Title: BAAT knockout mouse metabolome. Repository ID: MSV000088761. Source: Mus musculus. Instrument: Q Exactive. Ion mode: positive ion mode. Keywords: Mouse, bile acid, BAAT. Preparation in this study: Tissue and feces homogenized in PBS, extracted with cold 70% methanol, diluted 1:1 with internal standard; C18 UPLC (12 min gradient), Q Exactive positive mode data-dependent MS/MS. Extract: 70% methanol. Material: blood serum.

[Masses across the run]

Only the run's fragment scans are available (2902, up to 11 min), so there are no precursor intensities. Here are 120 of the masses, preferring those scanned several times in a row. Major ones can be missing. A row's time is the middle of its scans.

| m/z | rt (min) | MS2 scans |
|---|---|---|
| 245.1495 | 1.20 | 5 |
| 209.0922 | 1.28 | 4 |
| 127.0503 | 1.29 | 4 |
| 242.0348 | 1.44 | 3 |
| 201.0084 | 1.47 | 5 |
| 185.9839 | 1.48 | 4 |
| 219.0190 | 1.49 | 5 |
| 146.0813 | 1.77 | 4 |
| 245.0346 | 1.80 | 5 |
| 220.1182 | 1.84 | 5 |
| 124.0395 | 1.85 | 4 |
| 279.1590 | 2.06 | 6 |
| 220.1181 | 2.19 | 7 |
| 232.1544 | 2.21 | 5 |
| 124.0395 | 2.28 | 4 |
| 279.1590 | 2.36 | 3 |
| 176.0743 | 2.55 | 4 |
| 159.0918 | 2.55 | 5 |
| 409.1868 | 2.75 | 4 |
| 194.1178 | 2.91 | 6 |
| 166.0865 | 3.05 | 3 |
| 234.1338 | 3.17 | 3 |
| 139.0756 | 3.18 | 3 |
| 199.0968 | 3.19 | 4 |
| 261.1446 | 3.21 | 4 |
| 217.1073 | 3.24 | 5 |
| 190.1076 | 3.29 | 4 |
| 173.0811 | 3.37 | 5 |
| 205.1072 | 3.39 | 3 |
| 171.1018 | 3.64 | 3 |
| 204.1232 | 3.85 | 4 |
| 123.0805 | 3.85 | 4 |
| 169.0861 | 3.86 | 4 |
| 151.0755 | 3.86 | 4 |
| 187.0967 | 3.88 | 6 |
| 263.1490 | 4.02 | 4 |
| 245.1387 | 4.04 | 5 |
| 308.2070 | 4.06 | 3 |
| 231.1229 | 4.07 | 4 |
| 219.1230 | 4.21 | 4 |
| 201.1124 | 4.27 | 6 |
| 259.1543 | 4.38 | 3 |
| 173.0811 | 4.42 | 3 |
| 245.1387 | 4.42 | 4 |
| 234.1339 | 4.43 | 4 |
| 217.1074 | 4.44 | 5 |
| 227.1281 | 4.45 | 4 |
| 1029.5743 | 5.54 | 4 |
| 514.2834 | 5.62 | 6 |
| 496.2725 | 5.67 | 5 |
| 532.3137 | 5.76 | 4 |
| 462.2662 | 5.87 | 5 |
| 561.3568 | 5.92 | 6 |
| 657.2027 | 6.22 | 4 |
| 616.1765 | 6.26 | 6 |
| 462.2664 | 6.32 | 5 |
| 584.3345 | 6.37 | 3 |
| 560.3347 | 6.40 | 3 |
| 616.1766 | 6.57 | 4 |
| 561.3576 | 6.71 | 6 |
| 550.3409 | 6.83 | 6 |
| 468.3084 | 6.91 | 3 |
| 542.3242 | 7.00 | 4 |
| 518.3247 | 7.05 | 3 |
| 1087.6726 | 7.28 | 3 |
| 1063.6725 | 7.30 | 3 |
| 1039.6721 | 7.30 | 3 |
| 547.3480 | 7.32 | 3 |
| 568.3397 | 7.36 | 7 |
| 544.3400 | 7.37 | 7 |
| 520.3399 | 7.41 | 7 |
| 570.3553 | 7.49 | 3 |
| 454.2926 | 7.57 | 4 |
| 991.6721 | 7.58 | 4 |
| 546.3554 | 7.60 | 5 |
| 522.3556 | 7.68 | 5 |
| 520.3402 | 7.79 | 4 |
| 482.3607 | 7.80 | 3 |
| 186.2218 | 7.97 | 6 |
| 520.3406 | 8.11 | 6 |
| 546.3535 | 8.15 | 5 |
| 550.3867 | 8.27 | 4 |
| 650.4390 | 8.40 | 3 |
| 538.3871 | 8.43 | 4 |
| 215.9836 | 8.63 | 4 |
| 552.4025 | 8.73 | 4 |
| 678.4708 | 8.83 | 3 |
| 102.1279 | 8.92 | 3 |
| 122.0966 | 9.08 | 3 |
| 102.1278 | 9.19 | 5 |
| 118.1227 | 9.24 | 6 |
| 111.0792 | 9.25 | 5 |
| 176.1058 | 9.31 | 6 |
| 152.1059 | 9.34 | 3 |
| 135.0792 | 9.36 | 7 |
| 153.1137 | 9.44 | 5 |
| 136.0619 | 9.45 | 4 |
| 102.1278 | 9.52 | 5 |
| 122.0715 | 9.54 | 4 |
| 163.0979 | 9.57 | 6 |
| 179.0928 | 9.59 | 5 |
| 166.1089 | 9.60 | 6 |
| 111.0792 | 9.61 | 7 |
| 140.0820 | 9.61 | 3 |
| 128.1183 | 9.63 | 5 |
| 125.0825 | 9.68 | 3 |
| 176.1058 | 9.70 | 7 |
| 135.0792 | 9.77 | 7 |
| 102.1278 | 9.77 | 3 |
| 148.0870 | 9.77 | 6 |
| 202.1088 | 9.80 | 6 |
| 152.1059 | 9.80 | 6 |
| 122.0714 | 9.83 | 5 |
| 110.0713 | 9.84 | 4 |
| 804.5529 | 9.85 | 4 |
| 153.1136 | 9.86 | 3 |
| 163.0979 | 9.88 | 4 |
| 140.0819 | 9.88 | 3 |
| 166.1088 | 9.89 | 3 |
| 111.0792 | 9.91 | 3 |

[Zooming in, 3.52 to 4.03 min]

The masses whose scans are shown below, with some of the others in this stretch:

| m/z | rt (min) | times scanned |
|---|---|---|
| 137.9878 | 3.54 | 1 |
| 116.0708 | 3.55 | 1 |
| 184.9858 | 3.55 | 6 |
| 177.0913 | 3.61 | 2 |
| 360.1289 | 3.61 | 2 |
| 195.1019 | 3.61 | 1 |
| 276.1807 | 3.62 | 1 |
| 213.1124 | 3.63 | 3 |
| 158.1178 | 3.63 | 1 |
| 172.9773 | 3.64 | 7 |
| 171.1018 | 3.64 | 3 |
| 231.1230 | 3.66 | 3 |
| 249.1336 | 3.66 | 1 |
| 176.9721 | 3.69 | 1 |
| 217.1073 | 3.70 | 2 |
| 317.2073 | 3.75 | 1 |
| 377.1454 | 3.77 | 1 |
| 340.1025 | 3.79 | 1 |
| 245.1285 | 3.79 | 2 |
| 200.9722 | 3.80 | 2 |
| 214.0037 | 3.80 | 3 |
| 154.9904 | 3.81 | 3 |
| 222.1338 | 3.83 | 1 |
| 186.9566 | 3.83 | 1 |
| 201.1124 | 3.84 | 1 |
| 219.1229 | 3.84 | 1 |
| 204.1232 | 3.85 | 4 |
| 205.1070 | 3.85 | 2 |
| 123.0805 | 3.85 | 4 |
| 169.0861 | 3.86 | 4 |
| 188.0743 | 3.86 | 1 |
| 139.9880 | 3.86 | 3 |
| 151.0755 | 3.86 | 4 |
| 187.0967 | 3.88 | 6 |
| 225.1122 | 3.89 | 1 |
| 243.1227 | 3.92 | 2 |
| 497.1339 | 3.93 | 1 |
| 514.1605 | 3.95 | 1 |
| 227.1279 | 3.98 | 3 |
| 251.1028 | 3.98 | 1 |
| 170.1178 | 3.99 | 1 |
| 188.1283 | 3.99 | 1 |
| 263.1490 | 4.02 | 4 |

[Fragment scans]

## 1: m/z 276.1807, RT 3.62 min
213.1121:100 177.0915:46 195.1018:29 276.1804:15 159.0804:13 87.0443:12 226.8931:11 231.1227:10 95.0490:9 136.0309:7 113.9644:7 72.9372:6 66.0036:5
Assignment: Likely formula C13H22O5 ([M+NH4]+, ion C13H26NO5+).
Peaks: 87.0443 C4H7O2+ loss of C9H19NO3 | 95.0490 C6H7O+ | 159.0804 C11H11O+ | 177.0915 C11H13O2+ | 195.1018 C11H15O3+ | 213.1121 C11H17O4+ | 231.1227 C11H19O5+ loss of C2H7N | 276.1804 C13H26NO5+ precursor

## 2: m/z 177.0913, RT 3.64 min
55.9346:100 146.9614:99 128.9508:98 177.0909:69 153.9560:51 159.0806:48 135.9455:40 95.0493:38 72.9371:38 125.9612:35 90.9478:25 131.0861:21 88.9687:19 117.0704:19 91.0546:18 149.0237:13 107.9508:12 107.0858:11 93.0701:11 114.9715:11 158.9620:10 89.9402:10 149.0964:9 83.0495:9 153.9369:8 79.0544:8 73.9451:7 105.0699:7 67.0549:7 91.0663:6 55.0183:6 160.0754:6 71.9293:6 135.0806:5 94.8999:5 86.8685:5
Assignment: The ion is C11H13O2+. A better scan would help confirm this. Much of the strong signal is not assigned to this ion.

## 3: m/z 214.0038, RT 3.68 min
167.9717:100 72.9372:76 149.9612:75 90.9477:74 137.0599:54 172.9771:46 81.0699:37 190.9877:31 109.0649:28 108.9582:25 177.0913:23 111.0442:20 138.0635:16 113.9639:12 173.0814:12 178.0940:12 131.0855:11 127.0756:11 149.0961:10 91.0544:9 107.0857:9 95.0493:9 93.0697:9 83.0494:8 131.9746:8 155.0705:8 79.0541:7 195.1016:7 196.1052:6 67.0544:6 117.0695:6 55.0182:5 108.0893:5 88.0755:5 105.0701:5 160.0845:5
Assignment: Probably not a sample metabolite as such: iron adduct ion, FeC6H10N2O3+.

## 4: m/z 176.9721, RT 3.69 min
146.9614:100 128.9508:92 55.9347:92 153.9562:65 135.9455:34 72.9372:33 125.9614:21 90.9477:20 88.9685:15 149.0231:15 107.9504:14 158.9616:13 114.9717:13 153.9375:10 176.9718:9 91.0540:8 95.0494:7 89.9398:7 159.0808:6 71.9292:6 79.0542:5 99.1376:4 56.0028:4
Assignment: Likely inorganic or metal-containing ion.

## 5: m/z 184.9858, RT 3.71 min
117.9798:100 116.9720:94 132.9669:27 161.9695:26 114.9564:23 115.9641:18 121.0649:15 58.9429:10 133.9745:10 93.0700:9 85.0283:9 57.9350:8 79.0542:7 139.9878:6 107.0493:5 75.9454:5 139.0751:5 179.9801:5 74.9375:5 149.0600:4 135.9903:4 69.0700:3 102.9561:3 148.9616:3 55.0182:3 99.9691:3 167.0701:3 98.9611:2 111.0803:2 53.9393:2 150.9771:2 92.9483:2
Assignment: Likely inorganic or metal-containing ion.

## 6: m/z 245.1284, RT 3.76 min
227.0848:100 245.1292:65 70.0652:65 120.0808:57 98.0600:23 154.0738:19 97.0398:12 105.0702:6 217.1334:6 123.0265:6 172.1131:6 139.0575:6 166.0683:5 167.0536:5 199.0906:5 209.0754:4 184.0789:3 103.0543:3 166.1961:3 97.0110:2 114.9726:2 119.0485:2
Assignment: The ion is C14H17N2O2+. Likely class: Carboxylic acids and derivatives.
Peaks: 70.0652 C4H8N+ loss of C10H9NO2 | 97.0398 C4H5N2O+ loss of C10H12O | 98.0600 C5H8NO+ loss of C9H9NO | 105.0702 C8H9+ loss of C6H8N2O2 | 120.0808 C8H10N+ loss of C6H7NO2 | 154.0738 C7H10N2O2+• | 172.1131 C12H14N+ loss of C2H3NO2 | 217.1334 C13H17N2O+ loss of CO | 245.1292 C14H17N2O2+ precursor

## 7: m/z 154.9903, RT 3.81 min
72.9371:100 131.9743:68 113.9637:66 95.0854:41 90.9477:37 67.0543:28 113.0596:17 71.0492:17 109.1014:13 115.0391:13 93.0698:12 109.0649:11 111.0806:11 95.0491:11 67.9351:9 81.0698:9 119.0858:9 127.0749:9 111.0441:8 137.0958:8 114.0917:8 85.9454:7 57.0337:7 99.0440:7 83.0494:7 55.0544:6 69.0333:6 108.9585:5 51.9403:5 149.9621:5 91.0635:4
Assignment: Probably not a sample metabolite as such: iron adduct ion, FeC4H7N2O+.

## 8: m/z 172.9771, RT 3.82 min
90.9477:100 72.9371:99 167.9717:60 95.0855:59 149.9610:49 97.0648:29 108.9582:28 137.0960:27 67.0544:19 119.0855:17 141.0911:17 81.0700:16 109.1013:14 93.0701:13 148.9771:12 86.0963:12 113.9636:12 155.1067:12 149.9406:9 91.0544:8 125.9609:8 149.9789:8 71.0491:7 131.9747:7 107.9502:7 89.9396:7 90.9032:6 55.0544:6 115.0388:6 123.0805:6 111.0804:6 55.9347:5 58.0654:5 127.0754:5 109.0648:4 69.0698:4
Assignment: Probably not a sample metabolite as such: iron adduct ion, FeC4H7NO3+.

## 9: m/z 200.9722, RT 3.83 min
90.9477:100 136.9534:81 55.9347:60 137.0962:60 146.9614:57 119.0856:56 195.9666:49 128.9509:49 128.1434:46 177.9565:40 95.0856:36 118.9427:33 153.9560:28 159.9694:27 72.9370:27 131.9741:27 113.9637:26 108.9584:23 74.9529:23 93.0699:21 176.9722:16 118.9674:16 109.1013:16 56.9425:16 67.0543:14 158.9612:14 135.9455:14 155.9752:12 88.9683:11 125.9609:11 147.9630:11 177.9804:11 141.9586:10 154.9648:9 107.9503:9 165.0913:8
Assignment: Likely inorganic or metal-containing ion.

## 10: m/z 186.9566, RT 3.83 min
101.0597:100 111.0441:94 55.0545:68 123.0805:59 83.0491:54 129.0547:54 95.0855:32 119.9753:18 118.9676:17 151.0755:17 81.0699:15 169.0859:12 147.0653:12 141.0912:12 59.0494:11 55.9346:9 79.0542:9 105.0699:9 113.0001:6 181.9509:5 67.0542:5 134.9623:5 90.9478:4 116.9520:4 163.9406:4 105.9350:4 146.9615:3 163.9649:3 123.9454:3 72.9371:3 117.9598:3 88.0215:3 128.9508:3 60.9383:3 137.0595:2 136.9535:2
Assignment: Likely inorganic or metal-containing ion. A better scan would help confirm this.

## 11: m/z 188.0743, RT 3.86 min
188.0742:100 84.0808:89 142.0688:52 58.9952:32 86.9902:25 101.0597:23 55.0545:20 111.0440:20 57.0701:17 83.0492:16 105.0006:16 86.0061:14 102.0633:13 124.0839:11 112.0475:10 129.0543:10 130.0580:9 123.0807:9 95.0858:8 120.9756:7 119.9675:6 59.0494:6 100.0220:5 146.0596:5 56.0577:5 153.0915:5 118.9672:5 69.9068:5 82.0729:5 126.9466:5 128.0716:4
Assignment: Likely formula C8H13NO2S ([M+H]+, ion C8H14NO2S+). Likely class: Carboxylic acids and derivatives.
Ranked candidates for C8H13NO2S [M+H]+: 2-butan-2-yl-4,5-dihydro-1,3-thiazole-4-carboxylic acid, CCC(C)C1=NC(C(=O)O)CS1 34% | CCCCC1=NC(C(=O)O)CS1 (in silico) 11% | none of these 55%
Peaks: 55.0545 C4H7+ loss of C4H7NO2S | 57.0701 C4H9+ loss of C4H5NO2S | 58.9952 C2H3S+ loss of C6H11NO2 | 59.0494 C3H7O+ loss of C5H7NOS | 83.0492 C5H7O+ loss of C3H7NOS | 84.0808 C5H10N+ loss of C3H4O2S | 86.0061 C3H4NS+ loss of C5H10O2 | 86.9902 C3H3OS+ loss of C5H11NO | 95.0858 C7H11+ loss of CH3NO2S | 100.0220 C4H6NS+ loss of C4H8O2 | 101.0597 C5H9O2+ loss of C3H5NS | 105.0006 C3H5O2S+ loss of C5H9N | 111.0440 C6H7O2+ loss of C2H7NS | 123.0807 C8H11O+ loss of H3NOS | 128.0716 C6H10NO2+ loss of C2H4S | 142.0688 C7H12NS+ loss of CH2O2 | 188.0742 C8H14NO2S+ precursor

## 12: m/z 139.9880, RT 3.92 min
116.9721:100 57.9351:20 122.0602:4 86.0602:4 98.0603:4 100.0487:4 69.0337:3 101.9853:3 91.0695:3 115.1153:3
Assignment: Likely inorganic or metal-containing ion. A better scan would help confirm this.

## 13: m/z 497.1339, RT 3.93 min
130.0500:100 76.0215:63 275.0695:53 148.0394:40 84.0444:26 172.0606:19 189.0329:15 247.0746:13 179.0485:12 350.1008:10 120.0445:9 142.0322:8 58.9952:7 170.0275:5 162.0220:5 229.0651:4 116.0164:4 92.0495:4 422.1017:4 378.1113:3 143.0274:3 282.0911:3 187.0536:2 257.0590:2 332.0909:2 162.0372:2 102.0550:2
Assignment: Likely formula C20H24N4O9S ([M+H]+, ion C20H25N4O9S+). Likely class: Carboxylic acids and derivatives.
Peaks: 58.9952 C2H3S+ | 76.0215 C2H6NS+ | 84.0444 C4H6NO+ | 116.0164 C4H6NOS+ | 120.0445 C7H6NO+ | 130.0500 C5H8NO3+ | 142.0322 C6H8NOS+ | 148.0394 C8H6NO2+ | 162.0220 C5H8NO3S+ | 170.0275 C7H8NO2S+ | 172.0606 C7H10NO4+

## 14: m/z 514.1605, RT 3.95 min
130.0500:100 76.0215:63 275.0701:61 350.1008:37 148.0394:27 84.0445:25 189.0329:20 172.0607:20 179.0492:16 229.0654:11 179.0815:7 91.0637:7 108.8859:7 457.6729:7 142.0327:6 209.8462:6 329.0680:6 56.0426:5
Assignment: Comes out with scan 13, and the two masses fit one molecule, C20H24N4O9S, as [M+H]+ there and [M+NH4]+ here. So this ion is probably C20H28N5O9S+.
Peaks: 76.0215 C2H6NS+ | 84.0445 C4H6NO+ | 130.0500 C5H8NO3+ | 142.0327 C6H8NOS+ | 148.0394 C8H6NO2+ | 172.0607 C7H10NO4+ | 179.0815 C9H11N2O2+

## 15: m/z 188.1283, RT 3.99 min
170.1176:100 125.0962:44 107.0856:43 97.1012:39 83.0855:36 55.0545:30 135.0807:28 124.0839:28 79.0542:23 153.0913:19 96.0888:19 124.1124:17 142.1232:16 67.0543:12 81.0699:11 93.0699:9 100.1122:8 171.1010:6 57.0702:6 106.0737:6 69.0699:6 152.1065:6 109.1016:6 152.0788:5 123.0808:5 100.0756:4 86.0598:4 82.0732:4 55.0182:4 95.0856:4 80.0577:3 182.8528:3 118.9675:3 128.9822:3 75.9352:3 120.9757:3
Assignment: [M+H]+ of C9H17NO3; best candidate, uncertain: 9-amino-9-oxononanoic acid, NC(=O)CCCCCCCC(=O)O. Likely class: Fatty Acyls.
Ranked candidates for C9H17NO3 [M+H]+: 9-amino-9-oxononanoic acid, NC(=O)CCCCCCCC(=O)O 63% | none of these 37%
Peaks: 55.0182 C3H3O+ loss of C6H15NO2 | 55.0545 C4H7+ loss of C5H11NO3 | 57.0702 C4H9+ loss of C5H9NO3 | 67.0543 C5H7+ loss of C4H11NO3 | 69.0699 C5H9+ loss of C4H9NO3 | 79.0542 C6H7+ | 81.0699 C6H9+ loss of C3H9NO3 | 83.0855 C6H11+ loss of C3H7NO3 | 86.0598 C4H8NO+ loss of C5H10O2 | 93.0699 C7H9+ | 97.1012 C7H13+ loss of C2H5NO3 | 100.0756 C5H10NO+ loss of C4H8O2 | 100.1122 C6H14N+ loss of C3H4O3 | 107.0856 C8H11+ | 109.1016 C8H13+ loss of CH5NO3 | 123.0808 C8H11O+ | 124.1124 C8H14N+ loss of CH2O2 + H2O | 125.0962 C8H13O+ loss of CH5NO2 | 135.0807 C9H11O+ loss of 2 H2O + NH3 | 142.1232 C8H16NO+ loss of CH2O2 | 152.1065 C9H14NO+ loss of 2 H2O | 153.0913 C9H13O2+ loss of H2O + NH3 | 170.1176 C9H16NO2+ loss of H2O | 171.1010 C9H15O3+ loss of NH3

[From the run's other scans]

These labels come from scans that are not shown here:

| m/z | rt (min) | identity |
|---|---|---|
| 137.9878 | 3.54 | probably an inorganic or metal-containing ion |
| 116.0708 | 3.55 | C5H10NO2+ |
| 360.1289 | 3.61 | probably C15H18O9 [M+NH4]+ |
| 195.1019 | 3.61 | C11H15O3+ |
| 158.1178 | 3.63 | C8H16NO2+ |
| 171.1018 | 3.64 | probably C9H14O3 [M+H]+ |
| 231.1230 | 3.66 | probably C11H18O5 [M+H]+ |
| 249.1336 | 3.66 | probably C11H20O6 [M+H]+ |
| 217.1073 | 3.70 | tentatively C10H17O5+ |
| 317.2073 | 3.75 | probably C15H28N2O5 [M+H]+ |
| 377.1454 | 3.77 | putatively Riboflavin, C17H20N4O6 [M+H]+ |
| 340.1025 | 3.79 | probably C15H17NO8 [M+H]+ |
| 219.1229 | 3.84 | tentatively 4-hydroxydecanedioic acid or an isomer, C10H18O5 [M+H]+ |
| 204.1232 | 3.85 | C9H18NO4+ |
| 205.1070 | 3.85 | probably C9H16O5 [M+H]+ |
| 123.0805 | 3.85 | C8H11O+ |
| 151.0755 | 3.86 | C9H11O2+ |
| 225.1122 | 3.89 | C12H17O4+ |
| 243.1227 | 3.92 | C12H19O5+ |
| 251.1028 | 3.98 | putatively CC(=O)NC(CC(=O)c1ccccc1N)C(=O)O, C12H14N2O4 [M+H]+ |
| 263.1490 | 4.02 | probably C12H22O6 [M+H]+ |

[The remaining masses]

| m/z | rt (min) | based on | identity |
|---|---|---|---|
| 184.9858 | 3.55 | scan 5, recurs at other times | probably an inorganic or metal-containing ion (perhaps background, or a peak's tail) |
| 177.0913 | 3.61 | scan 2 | probably C11H13O2+ (the spectrum may be mixed) |
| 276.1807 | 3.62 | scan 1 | probably C13H22O5 [M+NH4]+ |
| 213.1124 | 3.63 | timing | probably [M+H-2H2O]+ of the molecule that gives 249.1336 (C11H20O6) |
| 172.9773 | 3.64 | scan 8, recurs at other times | probably an iron adduct ion (perhaps background, or a peak's tail) |
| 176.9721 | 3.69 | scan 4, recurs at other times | probably an inorganic or metal-containing ion (perhaps background, or a peak's tail) |
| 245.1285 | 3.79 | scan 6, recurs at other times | C14H17N2O2+ (perhaps background, or a peak's tail) |
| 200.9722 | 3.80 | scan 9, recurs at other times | probably an inorganic or metal-containing ion (perhaps background, or a peak's tail) |
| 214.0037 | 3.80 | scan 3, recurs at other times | probably an iron adduct ion (perhaps background, or a peak's tail) |
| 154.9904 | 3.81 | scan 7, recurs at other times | probably an iron adduct ion (perhaps background, or a peak's tail) |
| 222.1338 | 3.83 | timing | probably [M+NH4]+ of the molecule that gives 205.1070 (C9H16O5) |
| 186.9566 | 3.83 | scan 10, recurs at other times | probably an inorganic or metal-containing ion (perhaps background, or a peak's tail) |
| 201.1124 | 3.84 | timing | probably [M+H-H2O]+ of the molecule that gives 219.1229 (tentatively 4-hydroxydecanedioic acid or an isomer) |
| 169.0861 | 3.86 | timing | probably [M+H-2H2O]+ of the molecule that gives 205.1070 (C9H16O5) |
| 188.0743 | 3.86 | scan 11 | probably C8H13NO2S [M+H]+ |
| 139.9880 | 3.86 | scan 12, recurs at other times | probably an inorganic or metal-containing ion (perhaps background, or a peak's tail) |
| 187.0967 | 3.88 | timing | probably [M+H-H2O]+ of the molecule that gives 205.1070 (C9H16O5) |
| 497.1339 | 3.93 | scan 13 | probably C20H24N4O9S [M+H]+ |
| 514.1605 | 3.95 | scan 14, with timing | probably [M+NH4]+ of the molecule that gives 497.1339 (C20H24N4O9S) |
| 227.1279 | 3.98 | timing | probably [M+H-2H2O]+ of the molecule that gives 263.1490 (C12H22O6) |
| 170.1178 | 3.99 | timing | probably [M+H-H2O]+ of the molecule that gives 188.1283 (tentatively 9-amino-9-oxononanoic acid) |
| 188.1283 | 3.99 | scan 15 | tentatively 9-amino-9-oxononanoic acid, C9H17NO3 [M+H]+ |

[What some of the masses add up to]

- At 3.66 min, 2 masses probably come from one molecule, C11H20O6: 249.1336 [M+H]+ and 213.1124 [M+H-2H2O]+.
- At 3.84 min, 2 masses probably come from one molecule, tentatively 4-hydroxydecanedioic acid or an isomer (C10H18O5): 219.1229 [M+H]+ and 201.1124 [M+H-H2O]+.
- At 3.85 min, 4 masses probably come from one molecule, C9H16O5: 205.1070 [M+H]+, 222.1338 [M+NH4]+, 187.0967 [M+H-H2O]+ and 169.0861 [M+H-2H2O]+.
- At 3.93 min, 2 masses probably come from one molecule, C20H24N4O9S: 497.1339 [M+H]+ and 514.1605 [M+NH4]+.
- At 3.99 min, 2 masses probably come from one molecule, tentatively 9-amino-9-oxononanoic acid (C9H17NO3): 188.1283 [M+H]+ and 170.1178 [M+H-H2O]+.
- At 4.02 min, 2 masses probably come from one molecule, C12H22O6: 263.1490 [M+H]+ and 227.1279 [M+H-2H2O]+.